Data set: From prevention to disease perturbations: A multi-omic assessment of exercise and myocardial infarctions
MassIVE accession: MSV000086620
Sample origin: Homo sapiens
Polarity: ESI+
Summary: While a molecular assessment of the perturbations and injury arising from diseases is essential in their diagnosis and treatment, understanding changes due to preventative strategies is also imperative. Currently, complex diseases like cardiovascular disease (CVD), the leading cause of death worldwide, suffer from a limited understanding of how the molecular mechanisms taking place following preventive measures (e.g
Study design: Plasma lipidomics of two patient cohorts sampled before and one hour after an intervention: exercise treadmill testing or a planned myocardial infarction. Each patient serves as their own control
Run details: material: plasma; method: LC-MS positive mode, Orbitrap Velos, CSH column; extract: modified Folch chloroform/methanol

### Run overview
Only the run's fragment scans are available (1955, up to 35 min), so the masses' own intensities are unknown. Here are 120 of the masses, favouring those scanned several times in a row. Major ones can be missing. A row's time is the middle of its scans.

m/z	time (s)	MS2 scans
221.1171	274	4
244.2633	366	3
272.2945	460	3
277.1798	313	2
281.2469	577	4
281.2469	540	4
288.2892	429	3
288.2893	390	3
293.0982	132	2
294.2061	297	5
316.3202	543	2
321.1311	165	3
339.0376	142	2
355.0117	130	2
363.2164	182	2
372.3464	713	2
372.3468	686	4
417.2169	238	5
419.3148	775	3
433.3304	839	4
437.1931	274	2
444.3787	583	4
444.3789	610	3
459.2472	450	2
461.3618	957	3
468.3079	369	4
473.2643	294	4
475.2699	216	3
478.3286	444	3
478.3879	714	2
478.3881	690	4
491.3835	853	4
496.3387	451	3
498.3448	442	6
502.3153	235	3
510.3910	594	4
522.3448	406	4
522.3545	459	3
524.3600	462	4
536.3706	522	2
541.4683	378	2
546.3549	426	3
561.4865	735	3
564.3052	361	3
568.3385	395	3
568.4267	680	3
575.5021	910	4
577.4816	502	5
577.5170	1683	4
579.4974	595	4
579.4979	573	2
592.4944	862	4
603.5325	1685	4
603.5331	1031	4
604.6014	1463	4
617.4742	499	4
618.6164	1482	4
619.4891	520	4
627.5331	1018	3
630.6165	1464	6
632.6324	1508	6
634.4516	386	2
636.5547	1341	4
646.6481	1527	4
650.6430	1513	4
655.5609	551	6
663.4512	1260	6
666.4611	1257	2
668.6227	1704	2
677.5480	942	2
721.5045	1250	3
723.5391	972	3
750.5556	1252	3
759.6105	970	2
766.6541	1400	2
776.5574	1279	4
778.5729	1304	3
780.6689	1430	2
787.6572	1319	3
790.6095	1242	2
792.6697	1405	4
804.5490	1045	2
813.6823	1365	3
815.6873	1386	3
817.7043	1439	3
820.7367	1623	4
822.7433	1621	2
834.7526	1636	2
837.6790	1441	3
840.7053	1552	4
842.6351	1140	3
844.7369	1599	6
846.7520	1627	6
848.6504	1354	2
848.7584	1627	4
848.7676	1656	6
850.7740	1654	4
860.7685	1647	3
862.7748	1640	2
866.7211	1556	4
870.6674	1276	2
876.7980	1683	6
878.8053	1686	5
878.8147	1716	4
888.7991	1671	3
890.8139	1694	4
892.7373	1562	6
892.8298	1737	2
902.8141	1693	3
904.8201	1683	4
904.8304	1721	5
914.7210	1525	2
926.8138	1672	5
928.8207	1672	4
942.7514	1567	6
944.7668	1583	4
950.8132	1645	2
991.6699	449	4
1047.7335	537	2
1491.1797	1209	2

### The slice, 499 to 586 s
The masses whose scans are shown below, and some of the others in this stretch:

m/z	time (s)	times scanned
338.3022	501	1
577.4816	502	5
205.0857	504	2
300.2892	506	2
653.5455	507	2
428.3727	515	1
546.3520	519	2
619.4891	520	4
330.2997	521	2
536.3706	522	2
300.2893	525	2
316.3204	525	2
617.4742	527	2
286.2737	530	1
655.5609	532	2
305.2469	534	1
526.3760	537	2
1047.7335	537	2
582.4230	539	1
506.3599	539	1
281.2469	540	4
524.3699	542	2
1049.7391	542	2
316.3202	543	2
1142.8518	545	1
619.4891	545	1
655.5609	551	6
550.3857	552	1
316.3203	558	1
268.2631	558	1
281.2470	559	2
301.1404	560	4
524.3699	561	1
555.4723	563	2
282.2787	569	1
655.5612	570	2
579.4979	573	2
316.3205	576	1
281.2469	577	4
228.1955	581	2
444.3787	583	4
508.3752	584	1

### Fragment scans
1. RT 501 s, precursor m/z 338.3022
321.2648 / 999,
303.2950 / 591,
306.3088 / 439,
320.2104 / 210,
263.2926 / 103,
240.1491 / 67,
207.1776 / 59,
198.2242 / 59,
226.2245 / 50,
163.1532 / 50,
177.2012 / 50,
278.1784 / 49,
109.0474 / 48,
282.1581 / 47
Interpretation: Tentative composition C19H41NNaO2+. This ion alone may not settle the call.

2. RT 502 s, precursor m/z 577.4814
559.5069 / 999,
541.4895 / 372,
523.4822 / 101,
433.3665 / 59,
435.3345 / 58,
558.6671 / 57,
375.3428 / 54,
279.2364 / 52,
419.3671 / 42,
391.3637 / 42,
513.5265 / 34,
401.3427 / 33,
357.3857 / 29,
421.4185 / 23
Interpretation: Tentative composition C36H65O5+. This scan alone may not settle the call. Much of the strong signal is not assigned to this ion.

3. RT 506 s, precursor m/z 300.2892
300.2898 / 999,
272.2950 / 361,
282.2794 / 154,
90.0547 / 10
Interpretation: C18H38NO2+; most likely C18H37NO2 as [M+H]+. No structure assigned. Confidence 0.77.
Annotated peaks: 272.2950 C17H38NO+ (loss of CO) | 282.2794 C18H36NO+ (loss of H2O) | 300.2898 C18H38NO2+ (precursor)

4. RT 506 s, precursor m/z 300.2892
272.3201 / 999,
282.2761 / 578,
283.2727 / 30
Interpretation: Composition C18H38NO2+; not identified further. Much of the strong signal is not assigned to this ion.

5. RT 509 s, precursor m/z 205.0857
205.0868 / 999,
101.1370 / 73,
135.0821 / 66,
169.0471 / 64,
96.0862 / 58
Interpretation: Composition C12H13O3+; not identified further. This scan alone may not settle the call.

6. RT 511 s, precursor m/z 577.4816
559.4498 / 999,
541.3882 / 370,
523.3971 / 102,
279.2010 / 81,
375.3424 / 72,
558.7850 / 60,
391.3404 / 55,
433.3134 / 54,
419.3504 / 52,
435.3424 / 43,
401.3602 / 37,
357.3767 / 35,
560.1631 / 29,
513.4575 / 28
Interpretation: Composition C36H65O5+; not identified further. This scan alone may not settle the call. Much of the strong signal is not assigned to this ion.

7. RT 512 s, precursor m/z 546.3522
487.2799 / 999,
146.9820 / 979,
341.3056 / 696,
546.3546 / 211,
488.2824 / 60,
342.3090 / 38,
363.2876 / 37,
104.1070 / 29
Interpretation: A weak lead: LPC 18:0, C26H54NO7P, [M+Na]+. Confidence 0.52.
Annotated peaks: 146.9820 C2H5NaO4P+ | 341.3056 C21H41O3+ | 487.2799 C23H45NaO7P+ (loss of C3H9N) | 546.3546 C26H54NNaO7P+ (precursor)

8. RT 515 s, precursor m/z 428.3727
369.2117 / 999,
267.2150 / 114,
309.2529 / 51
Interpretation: Tentative composition C25H50NO4+. Much of the strong signal is not assigned to this ion.

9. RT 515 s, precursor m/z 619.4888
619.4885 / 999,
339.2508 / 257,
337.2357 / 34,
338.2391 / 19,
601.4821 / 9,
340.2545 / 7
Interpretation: Composition C36H68NaO6+; not identified further. Confidence 0.91.
Annotated peaks: 339.2508 C18H36NaO4+ | 619.4885 C36H68NaO6+ (precursor)

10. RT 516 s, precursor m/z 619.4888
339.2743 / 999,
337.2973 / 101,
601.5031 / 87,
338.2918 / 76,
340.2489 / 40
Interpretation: Tentative composition C36H68NaO6+. This scan alone may not settle the call.

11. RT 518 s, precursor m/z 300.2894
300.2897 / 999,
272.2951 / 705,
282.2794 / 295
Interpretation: C18H38NO2+; most likely C18H37NO2 as [M+H]+. No structure assigned. Confidence 0.77.
Annotated peaks: 272.2951 C17H38NO+ (loss of CO) | 282.2794 C18H36NO+ (loss of H2O) | 300.2897 C18H38NO2+ (precursor)

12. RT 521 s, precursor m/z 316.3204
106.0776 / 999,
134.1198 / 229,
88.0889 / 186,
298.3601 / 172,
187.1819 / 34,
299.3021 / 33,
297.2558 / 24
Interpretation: Composition C19H42NO2+; not identified further.

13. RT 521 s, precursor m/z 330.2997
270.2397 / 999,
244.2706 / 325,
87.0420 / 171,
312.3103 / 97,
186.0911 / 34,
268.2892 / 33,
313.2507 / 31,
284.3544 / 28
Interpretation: Tentative composition C19H40NO3+. Much of the strong signal is not assigned to this ion.

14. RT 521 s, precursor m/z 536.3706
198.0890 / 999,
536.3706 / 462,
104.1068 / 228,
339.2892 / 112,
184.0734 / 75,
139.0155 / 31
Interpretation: Composition C27H55NO7P+; not identified further. Confidence 0.99. Class: Glycerophospholipids.
Annotated peaks: 104.1068 C5H14NO+ | 184.0734 C5H15NO4P+ | 198.0890 C6H17NO4P+ | 339.2892 C21H39O3+ (loss of C6H16NO4P) | 536.3706 C27H55NO7P+ (precursor)
Chance of each structure for C27H55NO7P [M]+: CCCCCCCCC=CCCCCCCCC(=O)OCC(O)COP(=O)(OC)OCC[N+](C)(C)C, p=0.47 | CCCCCCCCC=CCCCCCCCC(=O)OC(CO)COP(=O)(OC)OCC[N+](C)(C)C (in silico), p=0.05 | other, p=0.48

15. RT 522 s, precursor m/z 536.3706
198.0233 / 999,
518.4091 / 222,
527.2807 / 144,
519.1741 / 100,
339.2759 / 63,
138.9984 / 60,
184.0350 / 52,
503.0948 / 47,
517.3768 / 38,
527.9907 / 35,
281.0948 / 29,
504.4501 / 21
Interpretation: Tentative composition C27H55NO7P+.

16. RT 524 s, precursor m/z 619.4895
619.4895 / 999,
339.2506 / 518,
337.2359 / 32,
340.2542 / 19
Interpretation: Tentative composition C36H68NaO6+. Confidence 0.61.
Annotated peaks: 339.2506 C18H36NaO4+ | 619.4895 C36H68NaO6+ (precursor)

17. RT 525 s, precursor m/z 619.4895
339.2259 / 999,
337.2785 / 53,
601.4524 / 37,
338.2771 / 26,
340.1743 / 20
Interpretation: Tentative composition C36H68NaO6+. This scan alone may not settle the call. Much of the strong signal is not assigned to this ion.

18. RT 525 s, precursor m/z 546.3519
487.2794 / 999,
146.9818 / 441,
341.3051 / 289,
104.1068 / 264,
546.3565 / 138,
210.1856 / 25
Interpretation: A weak lead: LPC 18:0, C26H54NO7P, [M+Na]+. Confidence 0.53.
Annotated peaks: 104.1068 C5H14NO+ | 146.9818 C2H5NaO4P+ | 341.3051 C21H41O3+ | 487.2794 C23H45NaO7P+ (loss of C3H9N) | 546.3565 C26H54NNaO7P+ (precursor)

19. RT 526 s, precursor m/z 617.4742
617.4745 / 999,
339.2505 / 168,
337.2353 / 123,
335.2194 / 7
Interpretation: Tentative composition C36H66NaO6+. Confidence 0.68.
Annotated peaks: 335.2194 C18H32NaO4+ | 337.2353 C18H34NaO4+ | 339.2505 C18H36NaO4+ | 617.4745 C36H66NaO6+ (precursor)

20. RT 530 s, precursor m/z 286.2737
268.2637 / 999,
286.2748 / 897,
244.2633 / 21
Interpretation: C17H36NO2+; most likely C17H35NO2 as [M+H]+. No structure assigned. Confidence 0.90.
Annotated peaks: 268.2637 C17H34NO+ (loss of H2O) | 286.2748 C17H36NO2+ (precursor)

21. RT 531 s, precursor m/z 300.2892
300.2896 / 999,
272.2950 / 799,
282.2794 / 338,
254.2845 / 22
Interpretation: C18H38NO2+; most likely C18H37NO2 as [M+H]+. No structure assigned. Confidence 0.84.
Annotated peaks: 272.2950 C17H38NO+ (loss of CO) | 282.2794 C18H36NO+ (loss of H2O) | 300.2896 C18H38NO2+ (precursor)

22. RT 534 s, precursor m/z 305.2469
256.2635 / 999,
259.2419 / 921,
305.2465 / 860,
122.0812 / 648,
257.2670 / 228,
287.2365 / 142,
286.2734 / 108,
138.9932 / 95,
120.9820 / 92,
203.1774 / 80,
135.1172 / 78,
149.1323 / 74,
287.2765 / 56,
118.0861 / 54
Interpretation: C20H33O2+; most likely C20H32O2 as [M+H]+. No structure assigned.

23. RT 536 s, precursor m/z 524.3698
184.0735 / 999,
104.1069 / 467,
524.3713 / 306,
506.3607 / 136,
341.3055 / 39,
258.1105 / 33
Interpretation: Fragments are those of a lysophosphatidylcholine. Mass fits LPC 18:0, C26H54NO7P, as [M+H]+.
Annotated peaks: 104.1069 C5H14NO+ | 184.0735 C5H15NO4P+ | 506.3607 C26H53NO6P+ (loss of H2O) | 524.3713 C26H55NO7P+ (precursor)

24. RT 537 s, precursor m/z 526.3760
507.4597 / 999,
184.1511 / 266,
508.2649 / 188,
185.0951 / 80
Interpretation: Composition C26H55NO7P+; not identified further. What was isolated is the M+2 isotope of that ion.

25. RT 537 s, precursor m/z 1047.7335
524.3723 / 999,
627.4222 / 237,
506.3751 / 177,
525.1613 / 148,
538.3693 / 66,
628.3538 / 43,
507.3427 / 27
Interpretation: Appears at about the same time as scan 23, and together they fit one molecule, C26H54NO7P, as [M+H]+ there and [2M+H]+ here. So this ion is probably C52H109N2O14P2+.

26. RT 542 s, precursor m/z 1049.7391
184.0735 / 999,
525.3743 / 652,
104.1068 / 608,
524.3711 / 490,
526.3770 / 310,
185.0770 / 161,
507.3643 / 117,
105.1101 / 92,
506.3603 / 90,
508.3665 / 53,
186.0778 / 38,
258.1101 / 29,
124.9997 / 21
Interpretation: Tentative composition C52H109N2O14P2+. What was isolated is the M+2 isotope of that ion. Confidence 0.68.

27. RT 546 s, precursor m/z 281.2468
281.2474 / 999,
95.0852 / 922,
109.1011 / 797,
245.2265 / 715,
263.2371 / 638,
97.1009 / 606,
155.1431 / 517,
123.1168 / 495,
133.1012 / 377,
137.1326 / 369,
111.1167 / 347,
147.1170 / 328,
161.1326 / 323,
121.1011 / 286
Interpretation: Composition C18H33O2+; not identified further. Confidence 1.00.
Annotated peaks: 95.0852 C7H11+ (loss of C11H22O2) | 97.1009 C7H13+ (loss of C11H20O2) | 109.1011 C8H13+ (loss of C10H20O2) | 111.1167 C8H15+ (loss of C10H18O2) | 121.1011 C9H13+ (loss of C9H20O2) | 123.1168 C9H15+ (loss of C9H18O2) | 133.1012 C10H13+ | 137.1326 C10H17+ (loss of C8H16O2) | 147.1170 C11H15+ | 155.1431 C10H19O+ (loss of C8H14O) | 245.2265 C18H29+ (loss of 2 H2O) | 263.2371 C18H31O+ (loss of H2O) | 281.2474 C18H33O2+ (precursor)

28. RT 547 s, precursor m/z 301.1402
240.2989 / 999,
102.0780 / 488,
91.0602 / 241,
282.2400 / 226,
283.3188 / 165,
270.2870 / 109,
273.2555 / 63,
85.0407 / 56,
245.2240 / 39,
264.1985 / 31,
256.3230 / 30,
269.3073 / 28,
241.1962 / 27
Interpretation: Tentative composition C16H22NaO4+. This scan alone may not settle the call. Much of the strong signal is not assigned to this ion.

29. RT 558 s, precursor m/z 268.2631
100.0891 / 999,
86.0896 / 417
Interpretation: Tentative composition C17H34NO+. This scan alone may not settle the call. Confidence 0.86.

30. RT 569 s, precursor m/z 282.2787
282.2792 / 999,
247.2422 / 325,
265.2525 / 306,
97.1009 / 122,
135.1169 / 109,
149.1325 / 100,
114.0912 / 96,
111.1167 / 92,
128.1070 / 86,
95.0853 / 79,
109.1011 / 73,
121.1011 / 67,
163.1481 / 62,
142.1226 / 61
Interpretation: A weak lead: FA 18:1 amide, C18H35NO, [M+H]+. Confidence 0.61.
Annotated peaks: 95.0853 C7H11+ (loss of C11H25NO) | 97.1009 C7H13+ (loss of C11H23NO) | 109.1011 C8H13+ (loss of C10H23NO) | 111.1167 C8H15+ (loss of C10H21NO) | 114.0912 C6H12NO+ (loss of C12H24) | 121.1011 C9H13+ | 128.1070 C7H14NO+ (loss of C11H22) | 135.1169 C10H15+ | 142.1226 C8H16NO+ (loss of C10H20) | 149.1325 C11H17+ | 247.2422 C18H31+ (loss of H2O + NH3) | 265.2525 C18H33O+ (loss of NH3) | 282.2792 C18H36NO+ (precursor)

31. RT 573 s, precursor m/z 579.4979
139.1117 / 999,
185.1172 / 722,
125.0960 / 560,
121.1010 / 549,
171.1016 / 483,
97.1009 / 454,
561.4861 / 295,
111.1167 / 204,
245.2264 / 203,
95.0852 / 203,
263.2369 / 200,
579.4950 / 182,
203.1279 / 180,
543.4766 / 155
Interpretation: Formula only (level 4): ion C36H67O5+; adduct uncertain.
Annotated peaks: 95.0852 C7H11+ | 97.1009 C7H13+ | 111.1167 C8H15+ | 121.1010 C9H13+ | 125.0960 C8H13O+ | 139.1117 C9H15O+ | 171.1016 C9H15O3+ | 185.1172 C10H17O3+ | 203.1279 C10H19O4+ | 245.2264 C18H29+ | 263.2369 C18H31O+ | 543.4766 C36H63O3+ (loss of 2 H2O) | 561.4861 C36H65O4+ (loss of H2O) | 579.4950 C36H67O5+ (precursor)

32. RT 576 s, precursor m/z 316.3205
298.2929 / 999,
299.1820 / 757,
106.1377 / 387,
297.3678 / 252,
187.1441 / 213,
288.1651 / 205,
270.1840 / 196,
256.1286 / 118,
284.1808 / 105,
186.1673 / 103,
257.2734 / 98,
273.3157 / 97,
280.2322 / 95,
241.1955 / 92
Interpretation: Tentative composition C19H42NO2+. Much of the strong signal is not assigned to this ion.

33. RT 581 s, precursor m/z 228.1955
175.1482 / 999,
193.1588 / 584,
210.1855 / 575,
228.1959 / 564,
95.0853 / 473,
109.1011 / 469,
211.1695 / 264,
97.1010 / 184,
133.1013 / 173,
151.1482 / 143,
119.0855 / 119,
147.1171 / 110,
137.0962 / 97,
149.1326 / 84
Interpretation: Composition C13H26NO2+; not identified further. Confidence 1.00. Class: Fatty Acyls.
Annotated peaks: 95.0853 C7H11+ (loss of C6H15NO2) | 97.1010 C7H13+ (loss of C6H13NO2) | 109.1011 C8H13+ (loss of C5H13NO2) | 119.0855 C9H11+ | 133.1013 C10H13+ | 147.1171 C11H15+ | 149.1326 C11H17+ | 151.1482 C11H19+ (loss of C2H7NO2) | 175.1482 C13H19+ (loss of 2 H2O + NH3) | 193.1588 C13H21O+ (loss of H2O + NH3) | 210.1855 C13H24NO+ (loss of H2O) | 211.1695 C13H23O2+ (loss of NH3) | 228.1959 C13H26NO2+ (precursor)

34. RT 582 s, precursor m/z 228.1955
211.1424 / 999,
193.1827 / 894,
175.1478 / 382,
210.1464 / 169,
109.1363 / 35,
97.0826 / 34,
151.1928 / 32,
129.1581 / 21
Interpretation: Tentative composition C13H26NO2+. Confidence 0.77.
Annotated peaks: 175.1478 C13H19+ (loss of 2 H2O + NH3)

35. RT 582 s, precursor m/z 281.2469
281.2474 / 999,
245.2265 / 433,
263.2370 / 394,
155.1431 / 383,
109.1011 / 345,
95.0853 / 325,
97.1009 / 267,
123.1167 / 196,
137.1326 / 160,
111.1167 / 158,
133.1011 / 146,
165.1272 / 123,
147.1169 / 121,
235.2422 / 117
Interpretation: Composition C18H33O2+; not identified further. Confidence 1.00.
Annotated peaks: 95.0853 C7H11+ (loss of C11H22O2) | 97.1009 C7H13+ (loss of C11H20O2) | 109.1011 C8H13+ (loss of C10H20O2) | 111.1167 C8H15+ (loss of C10H18O2) | 123.1167 C9H15+ (loss of C9H18O2) | 133.1011 C10H13+ | 137.1326 C10H17+ (loss of C8H16O2) | 147.1169 C11H15+ | 155.1431 C10H19O+ (loss of C8H14O) | 165.1272 C11H17O+ (loss of C7H16O) | 235.2422 C17H31+ (loss of CH2O2) | 245.2265 C18H29+ (loss of 2 H2O) | 263.2370 C18H31O+ (loss of H2O) | 281.2474 C18H33O2+ (precursor)

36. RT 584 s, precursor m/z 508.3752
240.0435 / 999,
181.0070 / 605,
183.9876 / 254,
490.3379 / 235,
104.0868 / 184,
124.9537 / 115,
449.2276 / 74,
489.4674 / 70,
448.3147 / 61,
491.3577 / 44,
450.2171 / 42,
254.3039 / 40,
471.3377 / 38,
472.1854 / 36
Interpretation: Tentative composition C26H55NO6P+.

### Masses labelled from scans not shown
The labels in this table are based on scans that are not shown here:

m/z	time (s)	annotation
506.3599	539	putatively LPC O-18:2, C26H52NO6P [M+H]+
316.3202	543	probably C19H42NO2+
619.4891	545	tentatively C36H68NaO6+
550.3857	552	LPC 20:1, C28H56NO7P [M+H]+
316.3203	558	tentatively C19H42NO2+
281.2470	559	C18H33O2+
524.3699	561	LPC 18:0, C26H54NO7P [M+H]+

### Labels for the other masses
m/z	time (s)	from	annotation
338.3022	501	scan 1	tentatively C19H41NNaO2+
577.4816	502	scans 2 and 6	tentatively C36H65O5+ (the spectrum may be mixed)
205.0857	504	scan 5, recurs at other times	probably C12H13O3+ (perhaps background, or a peak's tail)
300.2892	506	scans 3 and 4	probably C18H37NO2 [M+H]+
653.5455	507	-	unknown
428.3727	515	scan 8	tentatively C25H50NO4+ (the spectrum may be mixed)
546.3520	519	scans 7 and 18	tentatively LPC 18:0, C26H54NO7P [M+Na]+
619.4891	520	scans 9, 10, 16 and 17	C36H68NaO6+
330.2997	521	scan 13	tentatively C19H40NO3+ (the spectrum may be mixed)
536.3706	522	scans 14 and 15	C27H55NO7P+
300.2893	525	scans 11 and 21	probably C18H37NO2 [M+H]+
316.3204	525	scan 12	probably C19H42NO2+
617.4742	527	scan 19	tentatively C36H66NaO6+
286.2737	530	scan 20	probably C17H35NO2 [M+H]+
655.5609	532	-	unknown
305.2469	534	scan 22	probably C20H32O2 [M+H]+
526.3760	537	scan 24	perhaps an isotope peak of C26H55NO7P+
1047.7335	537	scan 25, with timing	probably [2M+H]+ of the molecule that gives 524.3699 (LPC 18:0)
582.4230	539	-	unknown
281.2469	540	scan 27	C18H33O2+
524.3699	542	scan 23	LPC 18:0, C26H54NO7P [M+H]+
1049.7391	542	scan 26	perhaps an isotope peak of C52H109N2O14P2+
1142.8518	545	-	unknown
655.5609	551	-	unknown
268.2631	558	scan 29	tentatively C17H34NO+
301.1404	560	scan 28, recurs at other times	tentatively C16H22NaO4+ (the spectrum may be mixed) (perhaps background, or a peak's tail)
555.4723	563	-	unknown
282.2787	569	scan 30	tentatively FA 18:1 amide, C18H35NO [M+H]+, usually a lab contaminant
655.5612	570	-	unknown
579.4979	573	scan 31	C36H67O5+
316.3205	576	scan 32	tentatively C19H42NO2+ (the spectrum may be mixed)
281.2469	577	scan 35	C18H33O2+
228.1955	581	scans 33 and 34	C13H26NO2+
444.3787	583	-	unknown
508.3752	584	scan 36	tentatively C26H55NO6P+

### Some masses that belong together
- At 542 s, 2 masses probably come from one molecule, LPC 18:0 (C26H54NO7P): 524.3699 [M+H]+ and 1047.7335 [2M+H]+.